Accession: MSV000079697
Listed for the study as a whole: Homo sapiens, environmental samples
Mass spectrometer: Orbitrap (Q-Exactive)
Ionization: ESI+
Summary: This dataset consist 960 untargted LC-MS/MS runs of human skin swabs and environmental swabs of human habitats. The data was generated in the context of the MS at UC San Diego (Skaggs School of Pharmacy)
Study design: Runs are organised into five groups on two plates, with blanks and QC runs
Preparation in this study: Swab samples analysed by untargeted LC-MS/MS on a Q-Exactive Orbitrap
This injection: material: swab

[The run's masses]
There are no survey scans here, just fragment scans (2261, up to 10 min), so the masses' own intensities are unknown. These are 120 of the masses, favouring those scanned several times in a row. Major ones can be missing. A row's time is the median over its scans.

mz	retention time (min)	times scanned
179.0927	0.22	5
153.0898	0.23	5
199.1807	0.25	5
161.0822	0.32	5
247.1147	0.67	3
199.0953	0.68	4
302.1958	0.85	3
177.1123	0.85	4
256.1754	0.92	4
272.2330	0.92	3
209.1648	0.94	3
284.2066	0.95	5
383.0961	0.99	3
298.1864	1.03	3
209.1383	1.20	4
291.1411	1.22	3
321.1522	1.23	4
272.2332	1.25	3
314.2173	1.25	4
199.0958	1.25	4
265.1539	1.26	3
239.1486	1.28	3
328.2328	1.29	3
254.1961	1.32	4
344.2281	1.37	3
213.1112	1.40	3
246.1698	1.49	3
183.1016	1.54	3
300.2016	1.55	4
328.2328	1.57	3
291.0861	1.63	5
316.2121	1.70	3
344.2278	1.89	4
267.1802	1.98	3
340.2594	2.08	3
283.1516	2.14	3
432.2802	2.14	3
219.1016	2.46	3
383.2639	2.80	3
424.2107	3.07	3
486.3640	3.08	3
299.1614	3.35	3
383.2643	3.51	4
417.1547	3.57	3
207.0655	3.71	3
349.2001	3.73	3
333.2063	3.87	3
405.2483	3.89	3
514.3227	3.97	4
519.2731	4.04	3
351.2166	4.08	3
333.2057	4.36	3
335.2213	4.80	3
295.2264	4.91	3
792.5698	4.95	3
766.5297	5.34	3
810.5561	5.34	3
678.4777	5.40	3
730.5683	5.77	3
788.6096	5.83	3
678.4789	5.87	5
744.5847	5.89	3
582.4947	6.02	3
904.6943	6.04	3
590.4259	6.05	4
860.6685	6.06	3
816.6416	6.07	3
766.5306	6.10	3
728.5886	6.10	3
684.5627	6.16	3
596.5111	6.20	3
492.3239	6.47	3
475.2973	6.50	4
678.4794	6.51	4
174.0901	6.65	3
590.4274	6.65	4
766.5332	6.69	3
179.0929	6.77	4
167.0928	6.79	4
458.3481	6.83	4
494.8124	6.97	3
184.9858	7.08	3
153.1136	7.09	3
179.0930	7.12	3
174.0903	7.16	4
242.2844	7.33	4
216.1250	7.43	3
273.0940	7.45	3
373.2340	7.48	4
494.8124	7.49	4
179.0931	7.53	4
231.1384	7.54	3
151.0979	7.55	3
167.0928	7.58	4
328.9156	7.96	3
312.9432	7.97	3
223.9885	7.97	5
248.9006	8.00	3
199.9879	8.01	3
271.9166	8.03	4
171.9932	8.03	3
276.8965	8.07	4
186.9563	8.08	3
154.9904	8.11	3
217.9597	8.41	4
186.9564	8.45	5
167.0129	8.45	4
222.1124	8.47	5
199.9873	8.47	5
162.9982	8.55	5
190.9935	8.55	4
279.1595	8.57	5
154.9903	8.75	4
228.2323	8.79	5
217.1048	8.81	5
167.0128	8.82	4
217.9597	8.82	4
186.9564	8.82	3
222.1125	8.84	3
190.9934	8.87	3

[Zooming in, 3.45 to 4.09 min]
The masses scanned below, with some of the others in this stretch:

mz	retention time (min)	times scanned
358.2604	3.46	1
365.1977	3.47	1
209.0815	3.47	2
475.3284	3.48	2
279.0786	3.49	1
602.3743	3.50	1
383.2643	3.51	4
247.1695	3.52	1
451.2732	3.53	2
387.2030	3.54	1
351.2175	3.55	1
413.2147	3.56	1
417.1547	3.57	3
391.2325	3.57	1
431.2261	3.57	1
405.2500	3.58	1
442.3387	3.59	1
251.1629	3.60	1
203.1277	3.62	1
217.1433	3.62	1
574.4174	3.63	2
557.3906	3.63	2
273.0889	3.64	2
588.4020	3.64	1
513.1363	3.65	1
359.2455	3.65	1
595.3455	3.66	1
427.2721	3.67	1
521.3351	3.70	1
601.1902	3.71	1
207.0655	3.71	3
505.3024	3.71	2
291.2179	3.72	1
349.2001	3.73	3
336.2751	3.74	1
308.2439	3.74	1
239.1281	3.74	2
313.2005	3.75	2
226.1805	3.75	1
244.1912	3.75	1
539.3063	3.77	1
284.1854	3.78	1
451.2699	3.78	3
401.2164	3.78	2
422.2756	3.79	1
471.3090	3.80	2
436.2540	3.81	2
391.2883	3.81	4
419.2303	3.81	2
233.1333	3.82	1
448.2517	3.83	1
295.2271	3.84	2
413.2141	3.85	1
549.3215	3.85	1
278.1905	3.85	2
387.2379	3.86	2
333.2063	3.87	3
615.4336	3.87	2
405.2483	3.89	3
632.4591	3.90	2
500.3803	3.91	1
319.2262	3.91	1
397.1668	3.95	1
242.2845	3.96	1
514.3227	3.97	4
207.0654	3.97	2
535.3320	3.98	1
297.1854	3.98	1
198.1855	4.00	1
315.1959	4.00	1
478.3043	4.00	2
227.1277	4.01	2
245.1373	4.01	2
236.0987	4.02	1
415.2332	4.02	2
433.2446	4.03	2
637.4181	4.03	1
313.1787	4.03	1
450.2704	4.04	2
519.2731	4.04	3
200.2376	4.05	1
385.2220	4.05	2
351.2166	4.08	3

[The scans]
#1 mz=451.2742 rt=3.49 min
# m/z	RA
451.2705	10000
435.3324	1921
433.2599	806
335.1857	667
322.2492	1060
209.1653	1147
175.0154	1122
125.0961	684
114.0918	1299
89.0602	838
By mass alone: 125.0961 C8H13O+, 114.0918 C6H12NO+, 89.0602 C4H9O2+. Possible markers: 89.0602 (polyethylene glycol unit). No formula scored well. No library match.

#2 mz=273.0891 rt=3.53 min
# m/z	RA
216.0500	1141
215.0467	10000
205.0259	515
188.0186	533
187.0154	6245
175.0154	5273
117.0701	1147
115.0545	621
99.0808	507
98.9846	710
Ion formula probably C12H18O5P+. Estimated probability 0.78.
Peak assignments:
215.0467: C9H12O4P+ (C3H6O lost)
205.0259: C7H10O5P+ (C5H8 lost)
187.0154: C7H8O4P+ (C5H10O lost)
175.0154: C6H8O4P+ (C6H10O lost)
117.0701: C9H9+
115.0545: C9H7+
99.0808: C6H11O+
98.9846: H4O4P+

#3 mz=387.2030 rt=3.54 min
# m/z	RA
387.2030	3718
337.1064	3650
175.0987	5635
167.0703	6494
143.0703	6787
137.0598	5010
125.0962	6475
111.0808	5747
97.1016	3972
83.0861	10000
Ion formula probably C19H31O8+. This scan alone may not settle the call. Estimated probability 0.52.
Peak assignments:
387.2030: C19H31O8+ precursor
167.0703: C9H11O3+
143.0703: C7H11O3+
137.0598: C8H9O2+
125.0962: C8H13O+
111.0808: C7H11O+
97.1016: C7H13+
83.0861: C6H11+

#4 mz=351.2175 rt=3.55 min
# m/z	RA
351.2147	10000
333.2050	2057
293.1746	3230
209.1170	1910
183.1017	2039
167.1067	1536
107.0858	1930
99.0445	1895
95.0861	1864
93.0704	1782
Tentative formulas, best first: C20H31O5+ 0.86. If C20H31O5+: assigned ions: 333.2050 C20H29O4+, 293.1746 C17H25O4+, 209.1170 C12H17O3+, 183.1017 C10H15O3+, 167.1067 C10H15O2+, 107.0858 C8H11+, 99.0445 C5H7O2+, 95.0861 C7H11+, 93.0704 C7H9+. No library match.

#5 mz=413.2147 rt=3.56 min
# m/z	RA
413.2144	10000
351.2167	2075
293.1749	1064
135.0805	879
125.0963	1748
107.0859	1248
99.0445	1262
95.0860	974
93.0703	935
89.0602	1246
By mass alone: 135.0805 C9H11O+, 125.0963 C8H13O+, 107.0859 C8H11+, 99.0445 C5H7O2+, 95.0860 C7H11+, 93.0703 C7H9+, 89.0602 C4H9O2+. Possible markers: 89.0602 (polyethylene glycol unit). No formula scored well. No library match. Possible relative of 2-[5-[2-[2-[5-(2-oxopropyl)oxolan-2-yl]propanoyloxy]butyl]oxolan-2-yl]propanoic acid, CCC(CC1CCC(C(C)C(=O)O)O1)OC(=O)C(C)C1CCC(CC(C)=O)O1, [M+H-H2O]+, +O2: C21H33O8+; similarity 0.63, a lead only.

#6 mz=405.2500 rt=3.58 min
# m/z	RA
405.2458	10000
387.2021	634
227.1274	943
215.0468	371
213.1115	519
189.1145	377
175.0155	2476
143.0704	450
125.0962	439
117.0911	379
By mass alone: 143.0704 C7H11O3+, 125.0962 C8H13O+, 117.0911 C6H13O2+. No formula scored well. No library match.

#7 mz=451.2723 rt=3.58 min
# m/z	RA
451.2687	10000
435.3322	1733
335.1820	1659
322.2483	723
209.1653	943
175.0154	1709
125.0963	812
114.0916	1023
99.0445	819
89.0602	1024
By mass alone: 125.0963 C8H13O+, 114.0916 C6H12NO+, 99.0445 C5H7O2+, 89.0602 C4H9O2+. Possible markers: 89.0602 (polyethylene glycol unit). No formula scored well. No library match.

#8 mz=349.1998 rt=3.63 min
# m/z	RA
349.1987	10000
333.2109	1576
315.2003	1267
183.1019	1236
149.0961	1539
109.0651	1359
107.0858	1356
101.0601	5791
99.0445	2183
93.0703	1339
Tentative formulas, best first: C20H29O5+ 0.78. If C20H29O5+: fragments: 183.1019 C10H15O3+, 149.0961 C10H13O+, 109.0651 C7H9O+, 107.0858 C8H11+, 101.0601 C5H9O2+, 99.0445 C5H7O2+, 93.0703 C7H9+. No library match. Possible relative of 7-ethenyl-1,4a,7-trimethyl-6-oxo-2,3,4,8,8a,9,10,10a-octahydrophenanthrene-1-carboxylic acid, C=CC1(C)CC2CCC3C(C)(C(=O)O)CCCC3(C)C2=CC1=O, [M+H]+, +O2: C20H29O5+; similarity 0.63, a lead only.

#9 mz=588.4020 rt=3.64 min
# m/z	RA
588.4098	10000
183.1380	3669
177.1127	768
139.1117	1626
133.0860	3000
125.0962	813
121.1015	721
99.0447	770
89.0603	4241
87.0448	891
By mass alone: 125.0962 C8H13O+, 121.1015 C9H13+, 99.0447 C5H7O2+, 89.0603 C4H9O2+, 87.0448 C4H7O2+. Possible markers: 89.0603 (polyethylene glycol unit). No formula scored well. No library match.

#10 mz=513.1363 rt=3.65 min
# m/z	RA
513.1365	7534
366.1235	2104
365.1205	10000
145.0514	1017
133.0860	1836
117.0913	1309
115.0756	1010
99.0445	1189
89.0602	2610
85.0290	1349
By mass alone: 117.0913 C6H13O2+, 115.0756 C6H11O2+, 99.0445 C5H7O2+, 89.0602 C4H9O2+, 85.0290 C4H5O2+. Possible markers: 89.0602 (polyethylene glycol unit). Tentative formulas, best first: C24H26NaO11+ 0.26. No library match.

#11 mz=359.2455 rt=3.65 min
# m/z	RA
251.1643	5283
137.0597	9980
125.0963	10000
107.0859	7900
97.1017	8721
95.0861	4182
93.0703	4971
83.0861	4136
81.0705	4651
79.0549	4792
By mass alone: 125.0963 C8H13O+, 107.0859 C8H11+, 97.1017 C7H13+, 95.0861 C7H11+, 93.0703 C7H9+, 83.0861 C6H11+, 81.0705 C6H9+, 79.0549 C6H7+. No formula scored well. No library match.

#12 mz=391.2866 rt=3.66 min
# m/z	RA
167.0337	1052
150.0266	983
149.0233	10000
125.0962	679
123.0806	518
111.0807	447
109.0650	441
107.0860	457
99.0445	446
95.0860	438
By mass alone: 125.0962 C8H13O+, 123.0806 C8H11O+. Tentative formulas, best first: C21H43O4S+ 0.14. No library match.

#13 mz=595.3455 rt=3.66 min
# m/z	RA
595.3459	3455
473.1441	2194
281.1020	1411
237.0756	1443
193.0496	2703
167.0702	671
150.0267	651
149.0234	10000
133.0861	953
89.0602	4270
By mass alone: 89.0602 C4H9O2+. Possible markers: 89.0602 (polyethylene glycol unit). Tentative formulas, best first: C30H52NaO10+ 0.14; C32H51O10+ 0.11. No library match.

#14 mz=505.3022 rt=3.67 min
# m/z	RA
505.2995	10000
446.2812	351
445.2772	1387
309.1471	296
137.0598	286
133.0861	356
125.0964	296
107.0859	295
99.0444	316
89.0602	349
By mass alone: 125.0964 C8H13O+, 107.0859 C8H11+, 99.0444 C5H7O2+, 89.0602 C4H9O2+. Possible markers: 89.0602 (polyethylene glycol unit). No formula scored well. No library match.

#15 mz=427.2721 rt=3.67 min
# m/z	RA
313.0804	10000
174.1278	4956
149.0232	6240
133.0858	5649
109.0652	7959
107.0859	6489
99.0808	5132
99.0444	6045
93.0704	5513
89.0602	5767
By mass alone: 174.1278 C12H16N+, 109.0652 C7H9O+, 107.0859 C8H11+, 99.0808 C6H11O+, 99.0444 C5H7O2+, 93.0704 C7H9+, 89.0602 C4H9O2+. Possible markers: 89.0602 (polyethylene glycol unit). No formula scored well. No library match.

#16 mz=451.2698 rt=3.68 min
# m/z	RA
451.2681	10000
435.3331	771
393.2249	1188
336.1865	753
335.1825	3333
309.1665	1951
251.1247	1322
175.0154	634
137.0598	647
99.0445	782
By mass alone: 99.0445 C5H7O2+. No formula scored well. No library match.

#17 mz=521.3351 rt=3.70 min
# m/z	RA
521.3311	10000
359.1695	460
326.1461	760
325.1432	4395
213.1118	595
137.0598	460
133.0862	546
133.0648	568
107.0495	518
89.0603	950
By mass alone: 107.0495 C7H7O+, 89.0603 C4H9O2+. Possible markers: 89.0603 (polyethylene glycol unit). No formula scored well. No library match.

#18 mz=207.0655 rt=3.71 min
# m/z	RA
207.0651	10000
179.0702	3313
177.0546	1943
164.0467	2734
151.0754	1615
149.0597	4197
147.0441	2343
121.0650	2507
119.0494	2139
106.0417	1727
The ion is C11H11O4+. Estimated probability 1.00.
Peak assignments:
207.0651: C11H11O4+ precursor
179.0702: C10H11O3+ (CO lost)
177.0546: C10H9O3+ (CH2O lost)
164.0467: C9H8O3+•
151.0754: C9H11O2+ (C2O2 lost)
149.0597: C9H9O2+ (C2H2O2 lost)
147.0441: C9H7O2+ (C2H4O2 lost)
121.0650: C8H9O+ (C3H2O3 lost)
119.0494: C8H7O+ (C3H4O3 lost)
106.0417: C7H6O+•

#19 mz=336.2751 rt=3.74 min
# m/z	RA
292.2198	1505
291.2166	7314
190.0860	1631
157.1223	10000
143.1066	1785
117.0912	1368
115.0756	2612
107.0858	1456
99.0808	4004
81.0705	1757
Ion formula probably C17H38NO5+. This spectrum alone may not be enough to confirm it. Estimated probability 0.61.
Peak assignments:
291.2166: C15H31O5+ (C2H7N lost)
157.1223: C9H17O2+
143.1066: C8H15O2+
117.0912: C6H13O2+
115.0756: C6H11O2+
107.0858: C8H11+
99.0808: C6H11O+
81.0705: C6H9+

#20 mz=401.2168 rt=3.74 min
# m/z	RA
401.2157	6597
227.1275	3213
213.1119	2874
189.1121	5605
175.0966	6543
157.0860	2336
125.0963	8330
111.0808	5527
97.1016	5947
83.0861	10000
Ion formula probably C20H33O8+. Estimated probability 0.70.
Peak assignments:
401.2157: C20H33O8+ precursor
227.1275: C12H19O4+
213.1119: C11H17O4+
189.1121: C9H17O4+
175.0966: C8H15O4+
157.0860: C8H13O3+
125.0963: C8H13O+
111.0808: C7H11O+
97.1016: C7H13+
83.0861: C6H11+

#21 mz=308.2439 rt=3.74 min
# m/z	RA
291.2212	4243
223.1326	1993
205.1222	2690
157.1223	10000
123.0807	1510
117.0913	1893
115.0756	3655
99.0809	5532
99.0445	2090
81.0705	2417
C15H34NO5+; most likely C15H30O5 as [M+NH4]+. No structure assigned. Estimated probability 0.79.
Peak assignments:
157.1223: C9H17O2+
123.0807: C8H11O+
117.0913: C6H13O2+
115.0756: C6H11O2+
99.0809: C6H11O+
99.0445: C5H7O2+
81.0705: C6H9+

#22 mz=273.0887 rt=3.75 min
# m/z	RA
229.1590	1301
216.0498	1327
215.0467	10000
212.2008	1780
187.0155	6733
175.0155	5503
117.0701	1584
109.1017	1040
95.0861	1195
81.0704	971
Ion formula probably C12H18O5P+. Estimated probability 0.78.
Peak assignments:
215.0467: C9H12O4P+ (C3H6O lost)
187.0155: C7H8O4P+ (C5H10O lost)
175.0155: C6H8O4P+ (C6H10O lost)
117.0701: C9H9+
109.1017: C8H13+
95.0861: C7H11+
81.0704: C6H9+

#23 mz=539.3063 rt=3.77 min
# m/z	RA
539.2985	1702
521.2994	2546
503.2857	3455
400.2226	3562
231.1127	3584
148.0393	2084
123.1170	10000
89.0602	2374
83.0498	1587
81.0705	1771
Neutral losses: 2 H2O to 503.2857. By mass alone: 123.1170 C9H15+, 89.0602 C4H9O2+, 83.0498 C5H7O+, 81.0705 C6H9+. Possible markers: 89.0602 (polyethylene glycol unit). Tentative formulas, best first: C26H43N4O8+ 0.23. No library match.

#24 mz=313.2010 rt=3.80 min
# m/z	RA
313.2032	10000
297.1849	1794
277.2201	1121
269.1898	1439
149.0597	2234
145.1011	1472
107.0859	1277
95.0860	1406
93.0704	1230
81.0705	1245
Appears at about the same time as scan 21, and the two masses fit one molecule, C15H30O5, as [M+NH4]+ there and [M+Na]+ here. Without that clue: The ion is C17H29O5+. This ion alone may not settle the call. Estimated probability 0.96.
Peak assignments:
313.2032: C17H29O5+ precursor
149.0597: C9H9O2+
145.1011: C11H13+
107.0859: C8H11+
95.0860: C7H11+
93.0704: C7H9+
81.0705: C6H9+

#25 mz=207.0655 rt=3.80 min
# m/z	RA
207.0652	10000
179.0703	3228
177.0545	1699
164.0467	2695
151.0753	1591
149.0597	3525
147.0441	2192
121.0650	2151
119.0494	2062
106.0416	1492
The ion is C11H11O4+. Estimated probability 1.00.
Peak assignments:
207.0652: C11H11O4+ precursor
179.0703: C10H11O3+ (CO lost)
177.0545: C10H9O3+ (CH2O lost)
164.0467: C9H8O3+•
151.0753: C9H11O2+ (C2O2 lost)
149.0597: C9H9O2+ (C2H2O2 lost)
147.0441: C9H7O2+ (C2H4O2 lost)
121.0650: C8H9O+ (C3H2O3 lost)
119.0494: C8H7O+ (C3H4O3 lost)
106.0416: C7H6O+•

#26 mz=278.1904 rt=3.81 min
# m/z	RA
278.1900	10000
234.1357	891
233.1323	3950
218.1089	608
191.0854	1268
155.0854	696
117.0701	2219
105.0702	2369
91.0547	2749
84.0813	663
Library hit: Amitriptyline; C20H23N; [M+H]+; CN(C)CCC=C1c2ccccc2CCc2ccccc21. Compound class: Benzenoids > Dibenzocycloheptenes.
Peak assignments:
278.1900: C20H24N+ precursor
233.1323: C18H17+ (C2H7N lost)
218.1089: C17H14+•
191.0854: C15H11+ (C5H13N lost)
155.0854: C12H11+
117.0701: C9H9+
105.0702: C8H9+
91.0547: C7H7+ benzyl/tropylium
84.0813: C5H10N+

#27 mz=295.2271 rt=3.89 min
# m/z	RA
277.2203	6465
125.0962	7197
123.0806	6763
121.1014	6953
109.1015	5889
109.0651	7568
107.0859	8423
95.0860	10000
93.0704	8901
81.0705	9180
The ion is C18H31O3+. Estimated probability 1.00.
Peak assignments:
125.0962: C8H13O+
123.0806: C8H11O+
121.1014: C9H13+
109.1015: C8H13+
109.0651: C7H9O+
107.0859: C8H11+
95.0860: C7H11+
93.0704: C7H9+
81.0705: C6H9+

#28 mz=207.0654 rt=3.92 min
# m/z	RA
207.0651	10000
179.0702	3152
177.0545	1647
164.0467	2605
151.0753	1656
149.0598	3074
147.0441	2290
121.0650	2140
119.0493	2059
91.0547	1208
The ion is C11H11O4+. Estimated probability 1.00.
Peak assignments:
207.0651: C11H11O4+ precursor
179.0702: C10H11O3+ (CO lost)
177.0545: C10H9O3+ (CH2O lost)
164.0467: C9H8O3+•
151.0753: C9H11O2+ (C2O2 lost)
149.0598: C9H9O2+ (C2H2O2 lost)
147.0441: C9H7O2+ (C2H4O2 lost)
121.0650: C8H9O+ (C3H2O3 lost)
119.0493: C8H7O+ (C3H4O3 lost)
91.0547: C7H7+

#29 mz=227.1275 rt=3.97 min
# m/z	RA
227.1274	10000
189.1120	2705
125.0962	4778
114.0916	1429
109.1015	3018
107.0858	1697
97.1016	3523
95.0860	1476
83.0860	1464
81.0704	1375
The ion is C12H19O4+. Possibly formed in the source. Estimated probability 0.99.
Peak assignments:
227.1274: C12H19O4+ precursor
189.1120: C9H17O4+ (C3H2 lost)
125.0962: C8H13O+
109.1015: C8H13+
107.0858: C8H11+
97.1016: C7H13+
95.0860: C7H11+
83.0860: C6H11+
81.0704: C6H9+

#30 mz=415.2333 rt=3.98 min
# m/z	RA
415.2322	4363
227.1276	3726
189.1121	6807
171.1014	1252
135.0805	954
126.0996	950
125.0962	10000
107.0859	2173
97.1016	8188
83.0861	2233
The ion is C21H35O8+. Estimated probability 0.94.
Peak assignments:
415.2322: C21H35O8+ precursor
227.1276: C12H19O4+
189.1121: C9H17O4+
171.1014: C9H15O3+
135.0805: C9H11O+
125.0962: C8H13O+
107.0859: C8H11+
97.1016: C7H13+
83.0861: C6H11+

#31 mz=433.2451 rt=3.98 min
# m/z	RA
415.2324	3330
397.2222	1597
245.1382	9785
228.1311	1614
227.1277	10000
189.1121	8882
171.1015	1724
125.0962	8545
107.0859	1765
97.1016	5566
Ion formula probably C21H37O9+.
Peak assignments:
415.2324: C21H35O8+ (H2O lost)
397.2222: C21H33O7+ (2 H2O lost)
245.1382: C12H21O5+
227.1277: C12H19O4+
189.1121: C9H17O4+
171.1015: C9H15O3+
125.0962: C8H13O+
107.0859: C8H11+
97.1016: C7H13+

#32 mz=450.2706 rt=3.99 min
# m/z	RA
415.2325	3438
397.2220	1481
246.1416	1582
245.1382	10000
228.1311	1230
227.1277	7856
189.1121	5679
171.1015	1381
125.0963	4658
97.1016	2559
Ion formula probably C21H40NO9+.
Peak assignments:
415.2325: C21H35O8+ (H2O + NH3 lost)
397.2220: C21H33O7+ (2 H2O + NH3 lost)
245.1382: C12H21O5+
227.1277: C12H19O4+
189.1121: C9H17O4+
171.1015: C9H15O3+
125.0963: C8H13O+
97.1016: C7H13+

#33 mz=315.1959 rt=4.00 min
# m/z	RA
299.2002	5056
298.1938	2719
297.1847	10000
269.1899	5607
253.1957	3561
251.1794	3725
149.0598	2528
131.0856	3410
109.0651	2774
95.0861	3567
The ion is C20H27O3+. Estimated probability 1.00.
Peak assignments:
298.1938: C20H26O2+•
297.1847: C20H25O2+ (H2O lost)
269.1899: C19H25O+ (CH2O2 lost)
253.1957: C19H25+ (CH2O3 lost)
251.1794: C19H23+ (CH2O2 + H2O lost)
149.0598: C9H9O2+
131.0856: C10H11+
109.0651: C7H9O+
95.0861: C7H11+

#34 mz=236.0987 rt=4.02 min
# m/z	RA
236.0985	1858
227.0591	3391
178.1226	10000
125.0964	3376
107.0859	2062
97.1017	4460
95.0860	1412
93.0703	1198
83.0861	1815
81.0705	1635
No formula scored well. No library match.

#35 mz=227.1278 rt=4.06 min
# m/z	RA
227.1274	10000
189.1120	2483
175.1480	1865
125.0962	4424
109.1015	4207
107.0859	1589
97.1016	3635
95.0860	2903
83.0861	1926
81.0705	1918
The ion is C12H19O4+. Possibly formed in the source. Estimated probability 0.99.
Peak assignments:
227.1274: C12H19O4+ precursor
189.1120: C9H17O4+ (C3H2 lost)
125.0962: C8H13O+
109.1015: C8H13+
107.0859: C8H11+
97.1016: C7H13+
95.0860: C7H11+
83.0861: C6H11+
81.0705: C6H9+

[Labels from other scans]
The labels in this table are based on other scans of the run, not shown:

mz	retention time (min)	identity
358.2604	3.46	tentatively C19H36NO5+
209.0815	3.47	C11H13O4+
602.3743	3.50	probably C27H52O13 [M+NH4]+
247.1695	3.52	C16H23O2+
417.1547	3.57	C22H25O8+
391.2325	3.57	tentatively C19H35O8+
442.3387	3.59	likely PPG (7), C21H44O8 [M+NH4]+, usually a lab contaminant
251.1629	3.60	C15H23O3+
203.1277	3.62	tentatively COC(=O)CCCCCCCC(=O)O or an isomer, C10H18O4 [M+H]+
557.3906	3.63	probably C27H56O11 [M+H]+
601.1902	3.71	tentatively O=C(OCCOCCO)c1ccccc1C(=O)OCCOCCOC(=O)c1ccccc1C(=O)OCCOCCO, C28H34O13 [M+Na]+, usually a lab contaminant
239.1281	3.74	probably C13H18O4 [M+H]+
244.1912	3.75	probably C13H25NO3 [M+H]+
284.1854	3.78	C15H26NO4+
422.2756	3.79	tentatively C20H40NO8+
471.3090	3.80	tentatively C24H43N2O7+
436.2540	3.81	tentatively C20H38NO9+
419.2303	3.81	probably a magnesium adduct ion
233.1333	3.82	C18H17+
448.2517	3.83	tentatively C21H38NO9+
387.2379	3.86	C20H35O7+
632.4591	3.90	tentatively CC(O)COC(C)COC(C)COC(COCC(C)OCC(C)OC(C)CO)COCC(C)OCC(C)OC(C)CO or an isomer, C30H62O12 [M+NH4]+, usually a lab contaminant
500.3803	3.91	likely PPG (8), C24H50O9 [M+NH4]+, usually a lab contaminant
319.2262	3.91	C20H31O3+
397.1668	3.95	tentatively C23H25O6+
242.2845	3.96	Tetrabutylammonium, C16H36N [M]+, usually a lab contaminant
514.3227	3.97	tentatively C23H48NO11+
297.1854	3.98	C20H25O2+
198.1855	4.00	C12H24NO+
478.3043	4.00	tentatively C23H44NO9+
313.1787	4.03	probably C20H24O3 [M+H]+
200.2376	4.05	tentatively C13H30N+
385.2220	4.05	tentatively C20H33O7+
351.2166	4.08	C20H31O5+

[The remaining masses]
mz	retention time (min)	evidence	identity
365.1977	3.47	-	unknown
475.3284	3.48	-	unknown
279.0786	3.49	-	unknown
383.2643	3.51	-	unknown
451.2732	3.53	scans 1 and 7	unknown
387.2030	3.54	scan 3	tentatively C19H31O8+
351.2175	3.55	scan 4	unknown
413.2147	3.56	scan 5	unknown
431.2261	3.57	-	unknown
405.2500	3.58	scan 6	unknown
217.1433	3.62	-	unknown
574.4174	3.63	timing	probably [M+NH4]+ of the molecule that gives 557.3906 (C27H56O11)
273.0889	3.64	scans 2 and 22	tentatively C12H18O5P+
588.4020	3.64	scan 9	unknown
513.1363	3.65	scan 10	unknown
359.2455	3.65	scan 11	unknown
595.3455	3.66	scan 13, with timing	probably [M+K]+ of the molecule that gives 557.3906 (C27H56O11)
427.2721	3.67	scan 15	unknown
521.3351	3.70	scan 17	unknown
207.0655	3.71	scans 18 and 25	C11H11O4+
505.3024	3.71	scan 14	unknown
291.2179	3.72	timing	probably [M+H]+ of the molecule that gives 308.2439 (C15H30O5)
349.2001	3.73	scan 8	unknown
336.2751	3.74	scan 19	tentatively C17H38NO5+
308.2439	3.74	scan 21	probably C15H30O5 [M+NH4]+
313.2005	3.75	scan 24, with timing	probably C17H29O5+, though it may just be [M+Na]+ of the molecule that gives 308.2439 (C15H30O5)
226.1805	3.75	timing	probably [M+H-H2O]+ of the molecule that gives 244.1912 (C13H25NO3)
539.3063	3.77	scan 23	unknown
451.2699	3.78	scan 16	unknown
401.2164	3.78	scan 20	tentatively C20H33O8+
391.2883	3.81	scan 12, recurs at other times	unknown (perhaps background, or a peak's tail)
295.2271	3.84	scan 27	C18H31O3+
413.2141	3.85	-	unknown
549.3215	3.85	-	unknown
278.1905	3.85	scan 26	putatively Amitriptyline, C20H23N [M+H]+
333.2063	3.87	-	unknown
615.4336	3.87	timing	probably [M+H]+ of the molecule that gives 632.4591 (C30H62O12), usually a lab contaminant
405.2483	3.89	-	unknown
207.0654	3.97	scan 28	C11H11O4+
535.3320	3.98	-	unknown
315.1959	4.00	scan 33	C20H27O3+
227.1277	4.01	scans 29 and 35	C12H19O4+
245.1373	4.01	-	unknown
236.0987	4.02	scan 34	unknown
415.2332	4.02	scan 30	C21H35O8+
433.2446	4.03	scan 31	tentatively C21H37O9+
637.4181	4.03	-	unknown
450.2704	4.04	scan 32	tentatively C21H40NO9+
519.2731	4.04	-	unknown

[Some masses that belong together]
- At 3.63 min, 3 masses probably come from one molecule, C27H56O11: 557.3906 [M+H]+, 574.4174 [M+NH4]+ and 595.3455 [M+K]+.
- At 3.74 min, 2 masses probably come from one molecule, C15H30O5: 308.2439 [M+NH4]+ and 291.2179 [M+H]+.
- At 3.75 min, 2 masses probably come from one molecule, C13H25NO3: 244.1912 [M+H]+ and 226.1805 [M+H-H2O]+.
- At 3.90 min, 2 masses probably come from one molecule, tentatively CC(O)COC(C)COC(C)COC(COCC(C)OCC(C)OC(C)CO)COCC(C)OCC(C)OC(C)CO or an isomer (C30H62O12), usually a lab contaminant: 632.4591 [M+NH4]+ and 615.4336 [M+H]+.